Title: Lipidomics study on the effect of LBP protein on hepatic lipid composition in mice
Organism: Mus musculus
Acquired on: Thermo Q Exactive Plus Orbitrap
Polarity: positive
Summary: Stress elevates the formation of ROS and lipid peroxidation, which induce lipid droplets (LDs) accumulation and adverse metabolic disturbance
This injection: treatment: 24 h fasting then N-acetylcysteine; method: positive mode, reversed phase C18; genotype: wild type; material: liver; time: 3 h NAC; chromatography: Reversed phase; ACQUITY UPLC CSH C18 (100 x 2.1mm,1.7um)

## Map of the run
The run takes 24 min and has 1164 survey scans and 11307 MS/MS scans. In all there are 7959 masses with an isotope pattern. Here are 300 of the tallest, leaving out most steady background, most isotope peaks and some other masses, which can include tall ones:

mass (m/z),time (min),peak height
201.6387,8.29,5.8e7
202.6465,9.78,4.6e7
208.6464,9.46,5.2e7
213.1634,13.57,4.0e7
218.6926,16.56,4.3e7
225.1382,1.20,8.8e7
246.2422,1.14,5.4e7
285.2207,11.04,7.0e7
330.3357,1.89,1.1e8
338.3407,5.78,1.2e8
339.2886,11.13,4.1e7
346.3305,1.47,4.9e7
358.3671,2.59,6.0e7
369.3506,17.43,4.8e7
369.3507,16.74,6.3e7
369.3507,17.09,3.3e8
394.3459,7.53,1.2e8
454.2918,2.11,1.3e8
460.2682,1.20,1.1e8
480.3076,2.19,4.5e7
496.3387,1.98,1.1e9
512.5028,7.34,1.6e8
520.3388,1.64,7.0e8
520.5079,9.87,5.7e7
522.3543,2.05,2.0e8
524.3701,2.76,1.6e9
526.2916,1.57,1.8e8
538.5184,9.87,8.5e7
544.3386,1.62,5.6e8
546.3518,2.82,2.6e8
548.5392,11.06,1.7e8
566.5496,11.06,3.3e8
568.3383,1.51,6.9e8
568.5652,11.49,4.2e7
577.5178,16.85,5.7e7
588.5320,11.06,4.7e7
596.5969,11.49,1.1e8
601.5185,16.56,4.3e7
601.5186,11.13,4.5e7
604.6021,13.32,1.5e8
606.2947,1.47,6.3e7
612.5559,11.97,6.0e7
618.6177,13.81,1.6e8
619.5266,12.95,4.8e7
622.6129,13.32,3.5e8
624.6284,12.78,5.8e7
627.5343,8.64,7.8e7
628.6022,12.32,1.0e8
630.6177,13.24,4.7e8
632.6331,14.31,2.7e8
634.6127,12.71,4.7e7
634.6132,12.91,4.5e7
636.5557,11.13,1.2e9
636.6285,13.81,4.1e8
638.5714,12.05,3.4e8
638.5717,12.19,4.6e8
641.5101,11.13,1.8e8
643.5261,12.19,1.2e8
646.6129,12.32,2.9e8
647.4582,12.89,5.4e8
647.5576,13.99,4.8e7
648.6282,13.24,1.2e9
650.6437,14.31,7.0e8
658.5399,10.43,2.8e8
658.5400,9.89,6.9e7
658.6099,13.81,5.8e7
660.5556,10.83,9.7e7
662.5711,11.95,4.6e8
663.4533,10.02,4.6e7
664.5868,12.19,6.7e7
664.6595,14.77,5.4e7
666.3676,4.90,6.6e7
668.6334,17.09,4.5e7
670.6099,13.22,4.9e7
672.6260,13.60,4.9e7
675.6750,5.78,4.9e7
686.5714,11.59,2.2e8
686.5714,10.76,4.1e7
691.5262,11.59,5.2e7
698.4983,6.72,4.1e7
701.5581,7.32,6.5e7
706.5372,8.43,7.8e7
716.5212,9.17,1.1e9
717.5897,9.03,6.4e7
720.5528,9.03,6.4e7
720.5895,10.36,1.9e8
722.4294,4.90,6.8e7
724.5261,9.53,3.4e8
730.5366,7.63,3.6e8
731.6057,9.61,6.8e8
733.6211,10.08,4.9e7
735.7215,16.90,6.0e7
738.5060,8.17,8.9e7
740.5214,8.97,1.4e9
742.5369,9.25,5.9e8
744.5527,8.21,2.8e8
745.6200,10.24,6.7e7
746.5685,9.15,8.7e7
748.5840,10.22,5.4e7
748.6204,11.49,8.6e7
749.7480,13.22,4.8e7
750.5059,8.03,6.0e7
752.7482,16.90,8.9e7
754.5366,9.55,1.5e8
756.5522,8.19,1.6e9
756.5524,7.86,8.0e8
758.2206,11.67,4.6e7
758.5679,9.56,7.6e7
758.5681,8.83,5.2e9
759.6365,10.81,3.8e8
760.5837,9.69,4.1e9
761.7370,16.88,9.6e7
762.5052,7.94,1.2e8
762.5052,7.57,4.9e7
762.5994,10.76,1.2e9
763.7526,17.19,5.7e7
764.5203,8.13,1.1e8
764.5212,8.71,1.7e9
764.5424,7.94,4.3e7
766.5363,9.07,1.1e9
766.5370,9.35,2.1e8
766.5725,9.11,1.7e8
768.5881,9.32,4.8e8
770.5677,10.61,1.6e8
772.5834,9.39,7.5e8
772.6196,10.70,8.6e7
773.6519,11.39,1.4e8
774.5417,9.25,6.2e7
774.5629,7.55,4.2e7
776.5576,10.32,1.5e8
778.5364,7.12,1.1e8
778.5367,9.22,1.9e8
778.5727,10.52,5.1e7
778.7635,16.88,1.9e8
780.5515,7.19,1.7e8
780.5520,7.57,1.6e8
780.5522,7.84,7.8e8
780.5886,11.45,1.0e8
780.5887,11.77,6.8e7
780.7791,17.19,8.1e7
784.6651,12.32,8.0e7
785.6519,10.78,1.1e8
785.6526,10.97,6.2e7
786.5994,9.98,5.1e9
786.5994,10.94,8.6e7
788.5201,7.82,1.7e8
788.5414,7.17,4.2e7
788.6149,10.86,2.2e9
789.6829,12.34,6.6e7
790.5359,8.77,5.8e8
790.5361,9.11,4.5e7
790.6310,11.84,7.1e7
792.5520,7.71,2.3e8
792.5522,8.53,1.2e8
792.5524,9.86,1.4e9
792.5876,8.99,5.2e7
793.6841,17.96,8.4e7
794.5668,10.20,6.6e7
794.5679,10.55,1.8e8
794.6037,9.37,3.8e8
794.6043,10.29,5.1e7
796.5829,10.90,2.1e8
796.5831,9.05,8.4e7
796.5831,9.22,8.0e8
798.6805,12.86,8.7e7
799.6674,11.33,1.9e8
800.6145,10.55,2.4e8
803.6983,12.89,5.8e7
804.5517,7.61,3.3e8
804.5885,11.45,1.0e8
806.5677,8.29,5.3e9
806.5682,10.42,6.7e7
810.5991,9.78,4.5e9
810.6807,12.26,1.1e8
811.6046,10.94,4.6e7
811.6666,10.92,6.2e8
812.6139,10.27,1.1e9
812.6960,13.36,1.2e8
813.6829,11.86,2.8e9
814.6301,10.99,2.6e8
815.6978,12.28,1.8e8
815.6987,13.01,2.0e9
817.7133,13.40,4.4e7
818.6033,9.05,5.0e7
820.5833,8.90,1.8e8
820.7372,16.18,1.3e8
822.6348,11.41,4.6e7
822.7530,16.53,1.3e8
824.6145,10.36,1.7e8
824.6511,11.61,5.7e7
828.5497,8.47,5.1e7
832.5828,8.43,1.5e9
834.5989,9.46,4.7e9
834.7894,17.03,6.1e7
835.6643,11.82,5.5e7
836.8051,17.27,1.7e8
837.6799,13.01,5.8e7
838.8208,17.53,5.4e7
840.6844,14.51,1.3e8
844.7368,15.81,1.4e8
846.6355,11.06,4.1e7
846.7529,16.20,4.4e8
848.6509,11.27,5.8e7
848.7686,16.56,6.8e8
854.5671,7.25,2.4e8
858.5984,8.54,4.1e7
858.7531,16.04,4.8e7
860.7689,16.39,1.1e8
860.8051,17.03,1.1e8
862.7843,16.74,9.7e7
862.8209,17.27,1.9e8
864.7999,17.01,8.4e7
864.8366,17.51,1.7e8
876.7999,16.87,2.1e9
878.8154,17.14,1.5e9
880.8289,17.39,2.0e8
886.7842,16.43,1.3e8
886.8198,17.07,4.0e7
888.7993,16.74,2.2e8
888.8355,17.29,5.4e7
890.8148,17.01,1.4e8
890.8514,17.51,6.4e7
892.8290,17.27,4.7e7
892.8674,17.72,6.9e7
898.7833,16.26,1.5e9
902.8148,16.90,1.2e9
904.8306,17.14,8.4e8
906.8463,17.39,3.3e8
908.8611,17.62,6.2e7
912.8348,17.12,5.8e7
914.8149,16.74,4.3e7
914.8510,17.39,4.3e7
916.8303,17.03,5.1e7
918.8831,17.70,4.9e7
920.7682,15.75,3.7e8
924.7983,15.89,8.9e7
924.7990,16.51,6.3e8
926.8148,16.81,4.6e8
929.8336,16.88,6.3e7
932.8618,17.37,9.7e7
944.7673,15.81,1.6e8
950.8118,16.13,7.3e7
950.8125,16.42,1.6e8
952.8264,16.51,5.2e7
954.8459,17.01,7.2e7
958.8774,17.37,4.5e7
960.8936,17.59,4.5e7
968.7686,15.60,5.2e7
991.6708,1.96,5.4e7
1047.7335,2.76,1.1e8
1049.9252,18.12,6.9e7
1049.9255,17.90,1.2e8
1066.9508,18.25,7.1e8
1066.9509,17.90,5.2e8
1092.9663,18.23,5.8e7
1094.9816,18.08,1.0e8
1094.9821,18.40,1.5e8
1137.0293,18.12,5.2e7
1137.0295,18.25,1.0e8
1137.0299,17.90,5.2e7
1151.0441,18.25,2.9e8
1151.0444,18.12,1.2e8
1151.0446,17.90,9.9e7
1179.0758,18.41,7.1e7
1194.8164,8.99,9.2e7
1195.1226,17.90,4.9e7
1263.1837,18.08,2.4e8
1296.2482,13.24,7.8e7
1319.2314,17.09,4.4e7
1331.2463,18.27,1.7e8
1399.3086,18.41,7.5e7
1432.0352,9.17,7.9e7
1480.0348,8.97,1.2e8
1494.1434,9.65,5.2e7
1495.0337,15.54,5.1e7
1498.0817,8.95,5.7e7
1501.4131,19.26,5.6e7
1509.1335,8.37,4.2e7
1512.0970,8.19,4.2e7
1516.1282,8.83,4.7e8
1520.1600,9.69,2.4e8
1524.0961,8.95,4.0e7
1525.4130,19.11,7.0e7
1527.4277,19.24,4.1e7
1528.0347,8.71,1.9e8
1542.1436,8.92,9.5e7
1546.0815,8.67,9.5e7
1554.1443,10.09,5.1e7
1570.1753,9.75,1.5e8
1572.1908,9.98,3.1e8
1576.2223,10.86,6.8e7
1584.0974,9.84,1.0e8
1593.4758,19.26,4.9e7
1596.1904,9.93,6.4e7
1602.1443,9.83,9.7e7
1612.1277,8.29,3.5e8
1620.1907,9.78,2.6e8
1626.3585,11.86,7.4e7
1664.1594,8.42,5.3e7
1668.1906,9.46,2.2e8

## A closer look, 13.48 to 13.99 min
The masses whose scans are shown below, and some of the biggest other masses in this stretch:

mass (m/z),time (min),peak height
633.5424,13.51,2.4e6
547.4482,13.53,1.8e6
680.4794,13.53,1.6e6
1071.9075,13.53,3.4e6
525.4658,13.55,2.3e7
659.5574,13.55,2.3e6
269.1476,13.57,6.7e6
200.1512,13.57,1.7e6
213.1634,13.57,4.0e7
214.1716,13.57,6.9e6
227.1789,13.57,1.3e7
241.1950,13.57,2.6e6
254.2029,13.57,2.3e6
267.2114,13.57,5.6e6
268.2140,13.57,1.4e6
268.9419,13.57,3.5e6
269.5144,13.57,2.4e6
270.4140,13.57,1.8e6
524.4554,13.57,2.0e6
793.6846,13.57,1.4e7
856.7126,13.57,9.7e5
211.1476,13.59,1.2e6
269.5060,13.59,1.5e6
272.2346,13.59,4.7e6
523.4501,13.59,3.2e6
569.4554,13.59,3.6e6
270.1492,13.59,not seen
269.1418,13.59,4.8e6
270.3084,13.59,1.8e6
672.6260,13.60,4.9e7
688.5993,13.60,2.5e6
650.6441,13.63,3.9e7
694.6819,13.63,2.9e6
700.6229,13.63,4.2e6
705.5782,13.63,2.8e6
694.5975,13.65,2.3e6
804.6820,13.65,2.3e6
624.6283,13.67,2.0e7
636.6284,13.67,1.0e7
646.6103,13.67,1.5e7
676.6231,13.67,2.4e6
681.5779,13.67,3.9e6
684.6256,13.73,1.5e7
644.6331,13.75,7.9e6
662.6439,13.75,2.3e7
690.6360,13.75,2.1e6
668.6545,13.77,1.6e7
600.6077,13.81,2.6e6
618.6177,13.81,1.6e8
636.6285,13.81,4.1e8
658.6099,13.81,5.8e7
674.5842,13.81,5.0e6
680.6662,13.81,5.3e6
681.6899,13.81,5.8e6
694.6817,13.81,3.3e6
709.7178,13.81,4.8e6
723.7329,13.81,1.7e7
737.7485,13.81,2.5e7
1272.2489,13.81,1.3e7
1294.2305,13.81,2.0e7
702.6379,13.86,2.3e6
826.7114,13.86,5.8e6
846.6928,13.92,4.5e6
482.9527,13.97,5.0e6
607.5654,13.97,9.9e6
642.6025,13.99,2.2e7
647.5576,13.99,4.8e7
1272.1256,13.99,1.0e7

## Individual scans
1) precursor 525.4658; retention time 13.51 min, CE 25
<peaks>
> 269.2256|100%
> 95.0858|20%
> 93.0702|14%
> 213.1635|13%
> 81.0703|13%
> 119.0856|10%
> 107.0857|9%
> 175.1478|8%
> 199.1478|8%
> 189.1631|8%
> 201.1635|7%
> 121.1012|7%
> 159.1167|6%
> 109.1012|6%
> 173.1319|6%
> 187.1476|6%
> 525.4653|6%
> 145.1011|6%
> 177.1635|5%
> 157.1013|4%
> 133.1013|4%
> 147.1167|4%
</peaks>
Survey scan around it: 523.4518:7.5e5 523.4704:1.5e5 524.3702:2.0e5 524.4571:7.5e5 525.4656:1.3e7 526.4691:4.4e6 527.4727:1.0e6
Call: [M+H]+ of C36H60O2; a weak lead is VAE 16:0, CCCCCCCCCCCCCCCC(=O)OCC=C(C)C=CC=C(C)C=CC1=C(C)CCCC1(C)C or something close to it. Class: Prenol lipids.
Annotated peaks:
  525.4653: C36H61O2+ precursor
  269.2256: C20H29+
  213.1635: C16H21+
  201.1635: C15H21+
  199.1478: C15H19+
  187.1476: C14H19+
  177.1635: C13H21+
  175.1478: C13H19+
  173.1319: C13H17+
  159.1167: C12H15+
  157.1013: C12H13+
  147.1167: C11H15+
  145.1011: C11H13+
  133.1013: C10H13+
  121.1012: C9H13+
  119.0856: C9H11+
  109.1012: C8H13+
  107.0857: C8H11+
  95.0858: C7H11+
  93.0702: C7H9+
  81.0703: C6H9+

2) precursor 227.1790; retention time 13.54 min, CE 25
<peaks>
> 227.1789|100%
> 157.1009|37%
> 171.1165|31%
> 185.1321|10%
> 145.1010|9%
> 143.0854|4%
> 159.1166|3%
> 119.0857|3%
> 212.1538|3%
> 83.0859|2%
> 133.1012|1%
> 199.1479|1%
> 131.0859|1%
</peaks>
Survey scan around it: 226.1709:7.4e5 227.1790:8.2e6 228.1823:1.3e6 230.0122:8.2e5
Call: The ion is C17H23+.
Annotated peaks:
  227.1789: C17H23+ precursor
  185.1321: C14H17+ (loss of C3H6)
  171.1165: C13H15+ (loss of C4H8)
  159.1166: C12H15+ (loss of C5H8)
  157.1009: C12H13+ (loss of C5H10)
  145.1010: C11H13+ (loss of C6H10)
  143.0854: C11H11+ (loss of C6H12)
  119.0857: C9H11+
  83.0859: C6H11+
Chance of each structure for C17H24O [M+H-H2O]+:
  1,1,4a,6-tetramethyl-3,4,9,9a-tetrahydro-2H-fluoren-9-ol, Cc1ccc2c(c1)C1(C)CCCC(C)(C)C1C2O (20%)
  1,4a,7-trimethyl-2,3,4,9,10,10a-hexahydrophenanthren-1-ol, Cc1ccc2c(c1)CCC1C(C)(O)CCCC21C (4%)
  1,4a,6-trimethyl-2,3,4,9,10,10a-hexahydrophenanthren-1-ol, Cc1ccc2c(c1)C1(C)CCCC(C)(O)C1CC2 (4%)
  Cc1ccc2c(c1)CCC(C)(O)CCC1(C)CC21 (3%)
  1,1,4a,9-tetramethyl-2,3,4,9a-tetrahydrofluoren-9-ol, CC1(C)CCCC2(C)c3ccccc3C(C)(O)C12 (3%)
  none of these (66%)

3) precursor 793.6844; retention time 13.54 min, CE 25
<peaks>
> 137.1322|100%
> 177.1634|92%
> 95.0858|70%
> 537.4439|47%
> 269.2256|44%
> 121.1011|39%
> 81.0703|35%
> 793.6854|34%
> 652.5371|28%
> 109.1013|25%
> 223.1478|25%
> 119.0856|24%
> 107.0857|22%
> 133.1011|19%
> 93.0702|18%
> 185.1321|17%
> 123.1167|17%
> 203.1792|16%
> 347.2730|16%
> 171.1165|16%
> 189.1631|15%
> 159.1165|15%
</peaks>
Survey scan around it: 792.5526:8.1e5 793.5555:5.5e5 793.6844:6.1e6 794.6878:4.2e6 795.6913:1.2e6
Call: Small ions: 171.1165 C13H15+, 159.1165 C12H15+, 137.1322 C10H17+, 133.1011 C10H13+, 123.1167 C9H15+, 121.1011 C9H13+, 119.0856 C9H11+, 109.1013 C8H13+, 107.0857 C8H11+, 95.0858 C7H11+, 93.0702 C7H9+, 81.0703 C6H9+.

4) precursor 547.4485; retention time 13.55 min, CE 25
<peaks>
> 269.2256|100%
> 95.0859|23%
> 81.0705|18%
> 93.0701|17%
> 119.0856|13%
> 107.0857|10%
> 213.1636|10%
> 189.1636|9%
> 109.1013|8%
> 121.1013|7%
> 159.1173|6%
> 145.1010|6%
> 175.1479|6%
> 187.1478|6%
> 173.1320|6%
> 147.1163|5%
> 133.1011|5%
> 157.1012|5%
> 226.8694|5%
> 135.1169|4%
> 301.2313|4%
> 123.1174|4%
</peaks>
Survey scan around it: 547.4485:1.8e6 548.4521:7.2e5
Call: Elutes with scan 1, and the two masses fit one molecule, C36H60O2, as [M+H]+ there and [M+Na]+ here. [M+Na]+ of VAE 16:0 (C36H60O2); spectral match. CCCCCCCCCCCCCCCC(=O)OCC=C(C)C=CC=C(C)C=CC1=C(C)CCCC1(C)C Chain isomers are possible. Belongs to Lipids and lipid-like molecules > Fatty Acyls.
Annotated peaks:
  213.1636: C16H21+
  189.1636: C14H21+
  187.1478: C14H19+
  175.1479: C13H19+
  173.1320: C13H17+
  159.1173: C12H15+
  157.1012: C12H13+
  147.1163: C11H15+
  145.1010: C11H13+
  135.1169: C10H15+
  133.1011: C10H13+
  123.1174: C9H15+
  121.1013: C9H13+
  119.0856: C9H11+
  109.1013: C8H13+
  107.0857: C8H11+
  95.0859: C7H11+
  93.0701: C7H9+
  81.0705: C6H9+

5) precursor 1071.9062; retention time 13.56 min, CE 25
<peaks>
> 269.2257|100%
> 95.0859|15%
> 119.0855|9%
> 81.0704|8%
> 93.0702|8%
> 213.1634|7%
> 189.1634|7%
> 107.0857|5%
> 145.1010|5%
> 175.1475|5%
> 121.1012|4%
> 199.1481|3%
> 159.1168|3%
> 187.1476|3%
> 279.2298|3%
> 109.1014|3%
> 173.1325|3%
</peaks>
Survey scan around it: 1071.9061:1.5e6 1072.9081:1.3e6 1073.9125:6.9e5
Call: Appears at about the same time as scan 4, and together they fit one molecule, C36H60O2, as [M+Na]+ there and [2M+Na]+ here. That would make the ion C72H120NaO4+.
Annotated peaks:
  213.1634: C16H21+
  189.1634: C14H21+
  175.1475: C13H19+
  145.1010: C11H13+
  119.0855: C9H11+
  107.0857: C8H11+
  95.0859: C7H11+
  93.0702: C7H9+
  81.0704: C6H9+

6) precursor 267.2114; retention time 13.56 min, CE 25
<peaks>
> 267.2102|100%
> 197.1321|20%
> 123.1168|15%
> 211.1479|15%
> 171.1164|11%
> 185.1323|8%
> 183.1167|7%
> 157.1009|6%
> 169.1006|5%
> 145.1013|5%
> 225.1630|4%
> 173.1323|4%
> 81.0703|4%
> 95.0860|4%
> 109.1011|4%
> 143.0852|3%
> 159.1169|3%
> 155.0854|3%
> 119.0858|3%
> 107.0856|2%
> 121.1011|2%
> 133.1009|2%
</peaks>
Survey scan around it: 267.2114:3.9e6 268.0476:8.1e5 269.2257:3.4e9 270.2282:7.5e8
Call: The ion is C20H27+.
Annotated peaks:
  267.2102: C20H27+ precursor
  211.1479: C16H19+ (loss of C4H8)
  197.1321: C15H17+ (loss of C5H10)
  185.1323: C14H17+ (loss of C6H10)
  183.1167: C14H15+ (loss of C6H12)
  173.1323: C13H17+ (loss of C7H10)
  171.1164: C13H15+ (loss of C7H12)
  169.1006: C13H13+ (loss of C7H14)
  159.1169: C12H15+
  157.1009: C12H13+
  155.0854: C12H11+
  145.1013: C11H13+
  143.0852: C11H11+
  133.1009: C10H13+
  123.1168: C9H15+
  121.1011: C9H13+
  119.0858: C9H11+
  109.1011: C8H13+
  107.0856: C8H11+
  95.0860: C7H11+
  81.0703: C6H9+

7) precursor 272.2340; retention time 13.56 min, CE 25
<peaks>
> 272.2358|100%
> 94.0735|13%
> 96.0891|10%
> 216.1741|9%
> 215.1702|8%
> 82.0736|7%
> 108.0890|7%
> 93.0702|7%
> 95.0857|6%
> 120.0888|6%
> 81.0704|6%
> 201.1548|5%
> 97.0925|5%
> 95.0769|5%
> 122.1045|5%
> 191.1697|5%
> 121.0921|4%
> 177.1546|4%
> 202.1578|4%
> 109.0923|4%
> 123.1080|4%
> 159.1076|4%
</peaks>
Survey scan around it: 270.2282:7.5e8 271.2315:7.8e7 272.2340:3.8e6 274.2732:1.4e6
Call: Small ions: 95.0857 C7H11+, 93.0702 C7H9+, 81.0704 C6H9+.

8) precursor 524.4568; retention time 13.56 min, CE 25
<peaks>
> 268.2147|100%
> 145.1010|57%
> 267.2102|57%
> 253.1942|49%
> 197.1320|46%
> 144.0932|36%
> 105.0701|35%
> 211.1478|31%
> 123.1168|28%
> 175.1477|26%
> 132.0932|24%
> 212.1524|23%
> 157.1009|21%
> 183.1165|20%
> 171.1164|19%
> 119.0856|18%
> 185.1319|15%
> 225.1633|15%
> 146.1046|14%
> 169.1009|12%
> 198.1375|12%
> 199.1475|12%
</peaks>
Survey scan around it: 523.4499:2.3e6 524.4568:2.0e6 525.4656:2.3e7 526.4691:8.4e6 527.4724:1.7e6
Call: Small ions: 171.1164 C13H15+, 169.1009 C13H13+, 157.1009 C12H13+, 145.1010 C11H13+, 123.1168 C9H15+, 119.0856 C9H11+, 105.0701 C8H9+.

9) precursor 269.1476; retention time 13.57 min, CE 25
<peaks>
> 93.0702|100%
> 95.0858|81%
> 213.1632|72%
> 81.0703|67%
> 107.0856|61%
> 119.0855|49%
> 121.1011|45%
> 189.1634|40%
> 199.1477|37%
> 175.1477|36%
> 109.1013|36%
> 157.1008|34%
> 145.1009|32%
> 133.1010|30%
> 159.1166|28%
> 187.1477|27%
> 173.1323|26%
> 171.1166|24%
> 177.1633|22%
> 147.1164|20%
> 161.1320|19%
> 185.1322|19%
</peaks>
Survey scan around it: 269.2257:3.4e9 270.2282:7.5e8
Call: Small ions: 133.1010 C10H13+, 121.1011 C9H13+, 119.0855 C9H11+, 109.1013 C8H13+, 95.0858 C7H11+, 81.0703 C6H9+. The spectrum may be mixed.

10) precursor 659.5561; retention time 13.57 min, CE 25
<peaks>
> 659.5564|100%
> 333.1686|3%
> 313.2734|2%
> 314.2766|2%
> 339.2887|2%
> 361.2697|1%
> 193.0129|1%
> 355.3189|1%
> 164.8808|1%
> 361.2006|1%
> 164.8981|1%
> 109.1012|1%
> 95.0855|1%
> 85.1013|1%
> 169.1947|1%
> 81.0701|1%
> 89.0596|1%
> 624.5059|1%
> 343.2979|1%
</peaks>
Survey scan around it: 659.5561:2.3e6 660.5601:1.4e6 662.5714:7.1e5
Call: The ion is C40H76NaO5+. Another ion of the same compound would help confirm this.

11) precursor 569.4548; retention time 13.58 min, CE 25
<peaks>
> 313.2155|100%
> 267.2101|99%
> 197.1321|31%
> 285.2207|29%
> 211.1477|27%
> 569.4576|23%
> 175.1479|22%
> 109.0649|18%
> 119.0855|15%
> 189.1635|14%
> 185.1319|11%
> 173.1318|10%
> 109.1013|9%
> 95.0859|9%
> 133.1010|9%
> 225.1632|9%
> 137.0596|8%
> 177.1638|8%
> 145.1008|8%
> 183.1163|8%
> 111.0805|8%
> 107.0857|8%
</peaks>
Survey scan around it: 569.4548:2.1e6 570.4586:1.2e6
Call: Ion formula probably C37H61O4+.
Annotated peaks:
  569.4576: C37H61O4+ precursor
  313.2155: C21H29O2+
  285.2207: C20H29O+
  267.2101: C20H27+
  225.1632: C17H21+
  211.1477: C16H19+
  197.1321: C15H17+
  189.1635: C14H21+
  185.1319: C14H17+
  183.1163: C14H15+
  177.1638: C13H21+
  175.1479: C13H19+
  145.1008: C11H13+
  137.0596: C8H9O2+
  133.1010: C10H13+
  119.0855: C9H11+
  111.0805: C7H11O+
  109.1013: C8H13+
  109.0649: C7H9O+
  107.0857: C8H11+
  95.0859: C7H11+

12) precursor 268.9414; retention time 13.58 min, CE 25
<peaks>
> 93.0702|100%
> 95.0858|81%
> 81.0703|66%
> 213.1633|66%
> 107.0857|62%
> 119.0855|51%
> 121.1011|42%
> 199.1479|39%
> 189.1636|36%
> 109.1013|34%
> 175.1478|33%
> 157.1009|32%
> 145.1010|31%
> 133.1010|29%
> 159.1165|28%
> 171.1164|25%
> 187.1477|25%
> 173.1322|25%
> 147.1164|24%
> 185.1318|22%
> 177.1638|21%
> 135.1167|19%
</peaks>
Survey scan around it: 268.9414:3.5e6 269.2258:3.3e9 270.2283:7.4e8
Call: No confident match or formula. The spectrum may be mixed.

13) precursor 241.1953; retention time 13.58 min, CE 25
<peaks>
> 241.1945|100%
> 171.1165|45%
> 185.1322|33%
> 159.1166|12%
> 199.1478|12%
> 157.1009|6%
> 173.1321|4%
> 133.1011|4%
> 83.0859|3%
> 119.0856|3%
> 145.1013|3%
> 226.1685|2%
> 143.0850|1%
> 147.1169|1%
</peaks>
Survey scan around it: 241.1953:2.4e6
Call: The ion is C18H25+.
Annotated peaks:
  241.1945: C18H25+ precursor
  199.1478: C15H19+ (loss of C3H6)
  185.1322: C14H17+ (loss of C4H8)
  173.1321: C13H17+ (loss of C5H8)
  171.1165: C13H15+ (loss of C5H10)
  159.1166: C12H15+ (loss of C6H10)
  157.1009: C12H13+ (loss of C6H12)
  145.1013: C11H13+ (loss of C7H12)
  133.1011: C10H13+
  119.0856: C9H11+
  83.0859: C6H11+

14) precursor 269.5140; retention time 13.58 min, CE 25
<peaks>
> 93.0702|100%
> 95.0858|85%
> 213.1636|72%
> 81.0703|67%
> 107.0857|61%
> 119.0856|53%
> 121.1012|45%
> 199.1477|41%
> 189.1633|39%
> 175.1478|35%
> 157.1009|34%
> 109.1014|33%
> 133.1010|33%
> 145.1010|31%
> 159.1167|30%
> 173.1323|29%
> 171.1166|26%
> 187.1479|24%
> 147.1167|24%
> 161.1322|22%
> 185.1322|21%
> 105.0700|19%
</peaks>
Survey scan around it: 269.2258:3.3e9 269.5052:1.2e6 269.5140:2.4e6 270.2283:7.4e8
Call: Not annotated. The spectrum may be mixed.

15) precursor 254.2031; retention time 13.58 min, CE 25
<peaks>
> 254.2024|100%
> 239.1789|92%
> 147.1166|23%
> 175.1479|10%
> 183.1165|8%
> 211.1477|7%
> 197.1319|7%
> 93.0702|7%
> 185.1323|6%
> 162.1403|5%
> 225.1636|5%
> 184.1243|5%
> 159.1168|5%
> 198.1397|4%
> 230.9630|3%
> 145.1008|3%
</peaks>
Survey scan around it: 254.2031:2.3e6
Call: Not annotated.

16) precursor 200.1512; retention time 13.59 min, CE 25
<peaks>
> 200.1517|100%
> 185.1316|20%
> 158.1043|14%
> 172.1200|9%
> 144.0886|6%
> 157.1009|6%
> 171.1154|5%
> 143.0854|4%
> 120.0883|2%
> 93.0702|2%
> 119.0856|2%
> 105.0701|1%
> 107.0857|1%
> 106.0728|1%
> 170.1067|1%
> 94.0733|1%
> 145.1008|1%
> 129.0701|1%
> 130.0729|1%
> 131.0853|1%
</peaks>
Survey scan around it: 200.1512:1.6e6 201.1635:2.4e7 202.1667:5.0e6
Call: Losses from the precursor: C2H4 to 172.1200, C3H6 to 158.1043, C4H8 to 144.0886.

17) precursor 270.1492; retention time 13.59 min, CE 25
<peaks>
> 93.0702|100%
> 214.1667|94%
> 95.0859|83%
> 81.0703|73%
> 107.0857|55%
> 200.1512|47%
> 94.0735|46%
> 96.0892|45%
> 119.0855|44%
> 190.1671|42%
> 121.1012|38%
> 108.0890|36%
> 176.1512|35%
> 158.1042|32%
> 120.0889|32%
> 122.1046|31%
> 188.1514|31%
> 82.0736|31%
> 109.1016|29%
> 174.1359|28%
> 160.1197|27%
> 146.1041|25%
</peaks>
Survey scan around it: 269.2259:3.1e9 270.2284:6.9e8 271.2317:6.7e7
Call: Small ions: 121.1012 C9H13+, 119.0855 C9H11+, 109.1016 C8H13+, 107.0857 C8H11+, 95.0859 C7H11+, 93.0702 C7H9+, 81.0703 C6H9+.

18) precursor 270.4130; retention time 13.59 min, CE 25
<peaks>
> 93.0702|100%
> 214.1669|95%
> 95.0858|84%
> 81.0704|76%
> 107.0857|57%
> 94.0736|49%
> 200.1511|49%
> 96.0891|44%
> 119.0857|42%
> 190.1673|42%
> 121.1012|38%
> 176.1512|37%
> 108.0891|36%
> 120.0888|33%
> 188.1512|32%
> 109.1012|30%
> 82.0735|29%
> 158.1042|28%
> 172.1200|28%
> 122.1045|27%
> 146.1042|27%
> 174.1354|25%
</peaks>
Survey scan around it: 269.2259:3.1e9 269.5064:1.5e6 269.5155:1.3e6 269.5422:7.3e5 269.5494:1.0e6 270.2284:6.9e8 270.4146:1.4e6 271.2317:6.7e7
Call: Unknown. The spectrum may be mixed.

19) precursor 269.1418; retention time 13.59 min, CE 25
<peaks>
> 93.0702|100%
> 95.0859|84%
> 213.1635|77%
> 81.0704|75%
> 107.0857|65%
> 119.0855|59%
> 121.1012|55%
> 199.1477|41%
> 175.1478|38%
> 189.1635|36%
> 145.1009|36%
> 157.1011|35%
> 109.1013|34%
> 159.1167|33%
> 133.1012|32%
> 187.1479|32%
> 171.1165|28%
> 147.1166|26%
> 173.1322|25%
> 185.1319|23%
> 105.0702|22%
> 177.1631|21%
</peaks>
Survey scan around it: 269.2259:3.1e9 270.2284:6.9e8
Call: Small ions: 173.1322 C13H17+, 159.1167 C12H15+, 147.1166 C11H15+, 145.1009 C11H13+, 133.1012 C10H13+, 121.1012 C9H13+, 119.0855 C9H11+, 109.1013 C8H13+, 107.0857 C8H11+, 105.0702 C8H9+, 95.0859 C7H11+, 93.0702 C7H9+, 81.0704 C6H9+. The spectrum may be mixed.

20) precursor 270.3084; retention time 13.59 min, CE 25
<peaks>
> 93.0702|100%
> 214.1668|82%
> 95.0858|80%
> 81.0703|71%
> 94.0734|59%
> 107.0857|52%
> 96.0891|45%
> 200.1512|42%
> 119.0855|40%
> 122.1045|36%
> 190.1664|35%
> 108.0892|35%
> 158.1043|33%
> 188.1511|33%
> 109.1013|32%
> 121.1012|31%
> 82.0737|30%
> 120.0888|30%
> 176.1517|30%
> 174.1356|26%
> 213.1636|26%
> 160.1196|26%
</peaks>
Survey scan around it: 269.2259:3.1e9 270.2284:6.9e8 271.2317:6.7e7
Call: No annotation. The spectrum may be mixed.

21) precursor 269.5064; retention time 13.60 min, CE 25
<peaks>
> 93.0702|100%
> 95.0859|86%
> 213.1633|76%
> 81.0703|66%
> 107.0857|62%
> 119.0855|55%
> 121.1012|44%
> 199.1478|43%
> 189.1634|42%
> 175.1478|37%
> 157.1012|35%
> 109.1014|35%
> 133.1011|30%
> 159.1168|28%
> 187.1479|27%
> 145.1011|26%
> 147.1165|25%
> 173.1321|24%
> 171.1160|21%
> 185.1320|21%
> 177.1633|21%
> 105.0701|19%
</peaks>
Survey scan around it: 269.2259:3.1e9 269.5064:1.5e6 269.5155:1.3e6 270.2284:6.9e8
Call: No annotation. The spectrum may be mixed.

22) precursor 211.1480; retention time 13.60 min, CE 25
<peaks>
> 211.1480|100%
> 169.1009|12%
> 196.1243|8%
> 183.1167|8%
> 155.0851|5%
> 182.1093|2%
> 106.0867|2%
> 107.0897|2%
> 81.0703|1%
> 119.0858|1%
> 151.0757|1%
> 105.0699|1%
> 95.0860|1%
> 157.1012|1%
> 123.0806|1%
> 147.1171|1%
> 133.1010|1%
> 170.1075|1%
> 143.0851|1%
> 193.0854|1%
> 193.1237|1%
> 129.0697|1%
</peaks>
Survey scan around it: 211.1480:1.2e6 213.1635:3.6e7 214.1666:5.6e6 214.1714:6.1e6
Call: Elutes with scan 11, which has this ion among its fragments, so it may be a piece formed before the scan. Going by this scan only: The ion is C16H19+.
Annotated peaks:
  211.1480: C16H19+ precursor
  196.1243: C15H16+•
  183.1167: C14H15+ (loss of C2H4)
  182.1093: C14H14+•
  169.1009: C13H13+ (loss of C3H6)
  157.1012: C12H13+ (loss of C4H6)
  155.0851: C12H11+ (loss of C4H8)
  147.1171: C11H15+ (loss of C5H4)
  143.0851: C11H11+ (loss of C5H8)
  133.1010: C10H13+ (loss of C6H6)
  129.0697: C10H9+ (loss of C6H10)
  119.0858: C9H11+ (loss of C7H8)
  105.0699: C8H9+
  95.0860: C7H11+
  81.0703: C6H9+

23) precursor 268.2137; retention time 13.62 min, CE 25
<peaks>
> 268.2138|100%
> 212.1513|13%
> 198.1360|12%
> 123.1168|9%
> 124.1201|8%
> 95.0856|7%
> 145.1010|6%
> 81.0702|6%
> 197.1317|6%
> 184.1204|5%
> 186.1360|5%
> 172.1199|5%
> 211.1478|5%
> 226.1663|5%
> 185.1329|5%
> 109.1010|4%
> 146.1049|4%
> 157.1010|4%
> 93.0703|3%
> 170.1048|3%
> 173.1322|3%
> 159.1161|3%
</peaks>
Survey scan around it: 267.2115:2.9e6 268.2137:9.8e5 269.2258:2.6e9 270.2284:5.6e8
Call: The ion is C20H27+. What was isolated is the M+1 isotope of that ion.

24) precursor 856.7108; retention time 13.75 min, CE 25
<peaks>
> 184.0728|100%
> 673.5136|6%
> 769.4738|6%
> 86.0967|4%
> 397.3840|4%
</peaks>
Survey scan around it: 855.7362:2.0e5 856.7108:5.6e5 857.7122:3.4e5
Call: Level 3: PC O-42:2 | C50H98NO7P | [M+H]+.
Annotated peaks:
  184.0728: C5H15NO4P+
  86.0967: C5H12N+

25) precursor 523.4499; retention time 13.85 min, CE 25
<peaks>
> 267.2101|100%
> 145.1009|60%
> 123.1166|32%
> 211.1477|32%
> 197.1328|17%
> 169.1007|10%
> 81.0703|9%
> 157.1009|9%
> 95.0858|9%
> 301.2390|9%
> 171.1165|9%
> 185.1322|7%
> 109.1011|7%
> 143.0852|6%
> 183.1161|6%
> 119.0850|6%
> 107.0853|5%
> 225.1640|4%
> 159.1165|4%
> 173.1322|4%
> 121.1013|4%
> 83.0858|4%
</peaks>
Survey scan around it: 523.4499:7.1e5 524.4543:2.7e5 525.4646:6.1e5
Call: The ion is C36H59O2+.
Annotated peaks:
  267.2101: C20H27+
  225.1640: C17H21+
  211.1477: C16H19+
  197.1328: C15H17+
  185.1322: C14H17+
  171.1165: C13H15+
  169.1007: C13H13+
  159.1165: C12H15+
  157.1009: C12H13+
  145.1009: C11H13+
  143.0852: C11H11+
  123.1166: C9H15+
  119.0850: C9H11+
  109.1011: C8H13+
  107.0853: C8H11+
  95.0858: C7H11+
  81.0703: C6H9+

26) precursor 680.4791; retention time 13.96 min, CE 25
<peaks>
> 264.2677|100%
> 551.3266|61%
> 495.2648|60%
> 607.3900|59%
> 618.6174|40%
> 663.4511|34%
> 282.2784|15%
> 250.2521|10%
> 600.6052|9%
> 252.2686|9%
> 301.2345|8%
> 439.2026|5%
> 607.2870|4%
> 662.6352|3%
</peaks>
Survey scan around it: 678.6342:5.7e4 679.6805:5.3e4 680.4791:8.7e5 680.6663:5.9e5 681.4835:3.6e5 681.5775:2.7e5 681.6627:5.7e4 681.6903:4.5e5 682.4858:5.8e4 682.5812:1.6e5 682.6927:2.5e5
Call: Ion formula probably C42H67NO4P+. A better scan would help confirm this.

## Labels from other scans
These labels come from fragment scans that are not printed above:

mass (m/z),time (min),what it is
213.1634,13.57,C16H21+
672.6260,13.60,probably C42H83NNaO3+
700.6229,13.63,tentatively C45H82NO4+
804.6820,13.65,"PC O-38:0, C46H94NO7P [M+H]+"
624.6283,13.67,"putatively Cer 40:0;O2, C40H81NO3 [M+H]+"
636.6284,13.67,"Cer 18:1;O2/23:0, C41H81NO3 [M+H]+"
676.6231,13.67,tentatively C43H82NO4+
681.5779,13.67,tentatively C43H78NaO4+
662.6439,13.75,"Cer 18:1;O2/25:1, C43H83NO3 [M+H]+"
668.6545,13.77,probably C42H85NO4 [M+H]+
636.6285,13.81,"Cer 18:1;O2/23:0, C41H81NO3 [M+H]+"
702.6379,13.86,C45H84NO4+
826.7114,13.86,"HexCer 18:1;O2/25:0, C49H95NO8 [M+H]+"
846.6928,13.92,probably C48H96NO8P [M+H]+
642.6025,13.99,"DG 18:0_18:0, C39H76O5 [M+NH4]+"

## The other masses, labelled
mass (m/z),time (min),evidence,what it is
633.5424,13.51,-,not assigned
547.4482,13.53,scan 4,"putatively VAE 16:0 or an isomer, C36H60O2 [M+Na]+"
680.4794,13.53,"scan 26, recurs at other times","tentatively C42H67NO4P+ (perhaps background, or a peak's tail)"
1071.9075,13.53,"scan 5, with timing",probably [2M+Na]+ of the molecule that gives 547.4482 (putatively VAE 16:0 or an isomer)
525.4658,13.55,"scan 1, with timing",probably [M+H]+ of the molecule that gives 547.4482 (putatively VAE 16:0 or an isomer)
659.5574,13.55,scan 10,probably C40H76NaO5+
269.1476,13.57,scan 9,not assigned
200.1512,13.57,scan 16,not assigned
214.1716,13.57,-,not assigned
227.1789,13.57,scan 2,C17H23+
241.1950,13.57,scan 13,C18H25+
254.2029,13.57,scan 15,not assigned
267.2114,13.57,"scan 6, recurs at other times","C20H27+ (perhaps background, or a peak's tail)"
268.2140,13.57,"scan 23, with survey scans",probably an isotope peak of 267.2114
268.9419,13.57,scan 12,not assigned
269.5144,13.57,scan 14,not assigned
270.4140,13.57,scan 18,not assigned
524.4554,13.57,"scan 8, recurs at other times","not assigned (perhaps background, or a peak's tail)"
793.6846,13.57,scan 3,not assigned
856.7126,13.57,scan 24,"PC O-42:2, C50H98NO7P [M+H]+"
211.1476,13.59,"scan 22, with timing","C16H19+, probably an in-source fragment of the molecule that gives 569.4554 (tentatively C37H61O4+)"
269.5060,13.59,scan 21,not assigned
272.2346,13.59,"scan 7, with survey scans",probably an isotope peak of 269.2258
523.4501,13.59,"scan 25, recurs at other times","C36H59O2+ (perhaps background, or a peak's tail)"
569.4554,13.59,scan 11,tentatively C37H61O4+
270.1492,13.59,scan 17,not assigned
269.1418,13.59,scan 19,not assigned
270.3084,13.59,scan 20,not assigned
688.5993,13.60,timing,probably [M+K]+ of the molecule that gives 672.6260 (C42H83NO3)
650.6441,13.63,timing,probably [M+H]+ of the molecule that gives 672.6260 (C42H83NO3)
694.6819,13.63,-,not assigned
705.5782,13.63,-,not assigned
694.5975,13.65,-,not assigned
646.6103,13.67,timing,probably [M+Na]+ of the molecule that gives 624.6283 (putatively Cer 40:0;O2)
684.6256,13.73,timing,probably [M+Na]+ of the molecule that gives 662.6439 (Cer 18:1;O2/25:1)
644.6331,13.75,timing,probably [M+H-H2O]+ of the molecule that gives 662.6439 (Cer 18:1;O2/25:1)
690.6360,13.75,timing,probably [M+Na]+ of the molecule that gives 668.6545 (C42H85NO4)
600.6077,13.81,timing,probably [M+H-2H2O]+ of the molecule that gives 636.6285 (Cer 18:1;O2/23:0)
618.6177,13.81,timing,probably [M+H-H2O]+ of the molecule that gives 636.6285 (Cer 18:1;O2/23:0)
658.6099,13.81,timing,probably [M+Na]+ of the molecule that gives 636.6285 (Cer 18:1;O2/23:0)
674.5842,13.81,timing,probably [M+K]+ of the molecule that gives 636.6285 (Cer 18:1;O2/23:0)
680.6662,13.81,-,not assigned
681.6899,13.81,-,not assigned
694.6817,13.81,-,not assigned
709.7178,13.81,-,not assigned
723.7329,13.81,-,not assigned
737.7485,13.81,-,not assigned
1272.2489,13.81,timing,probably [2M+H]+ of the molecule that gives 636.6285 (Cer 18:1;O2/23:0)
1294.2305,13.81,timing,probably [2M+Na]+ of the molecule that gives 636.6285 (Cer 18:1;O2/23:0)
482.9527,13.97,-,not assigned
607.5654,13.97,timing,probably [M+H-H2O]+ of the molecule that gives 642.6025 (DG 18:0_18:0)
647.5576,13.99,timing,probably [M+Na]+ of the molecule that gives 642.6025 (DG 18:0_18:0)
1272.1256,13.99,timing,probably [2M+Na]+ of the molecule that gives 642.6025 (DG 18:0_18:0)

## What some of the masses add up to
- At 13.53 min, 3 masses probably come from one molecule, putatively VAE 16:0 or an isomer (C36H60O2): 547.4482 [M+Na]+, 525.4658 [M+H]+ and 1071.9075 [2M+Na]+.
- At 13.60 min, 3 masses probably come from one molecule, C42H83NO3: 672.6260 [M+Na]+, 650.6441 [M+H]+ and 688.5993 [M+K]+.
- At 13.67 min, 2 masses probably come from one molecule, putatively Cer 40:0;O2 (C40H81NO3): 624.6283 [M+H]+ and 646.6103 [M+Na]+.
- At 13.75 min, 3 masses probably come from one molecule, Cer 18:1;O2/25:1 (C43H83NO3): 662.6439 [M+H]+, 684.6256 [M+Na]+ and 644.6331 [M+H-H2O]+.
- At 13.77 min, 2 masses probably come from one molecule, C42H85NO4: 668.6545 [M+H]+ and 690.6360 [M+Na]+.
- At 13.81 min, 7 masses probably come from one molecule, Cer 18:1;O2/23:0 (C41H81NO3): 636.6285 [M+H]+, 658.6099 [M+Na]+, 674.5842 [M+K]+, 618.6177 [M+H-H2O]+, 600.6077 [M+H-2H2O]+, 1272.2489 [2M+H]+ and 1294.2305 [2M+Na]+.
- At 13.99 min, 4 masses probably come from one molecule, DG 18:0_18:0 (C39H76O5): 642.6025 [M+NH4]+, 647.5576 [M+Na]+, 607.5654 [M+H-H2O]+ and 1272.1256 [2M+Na]+.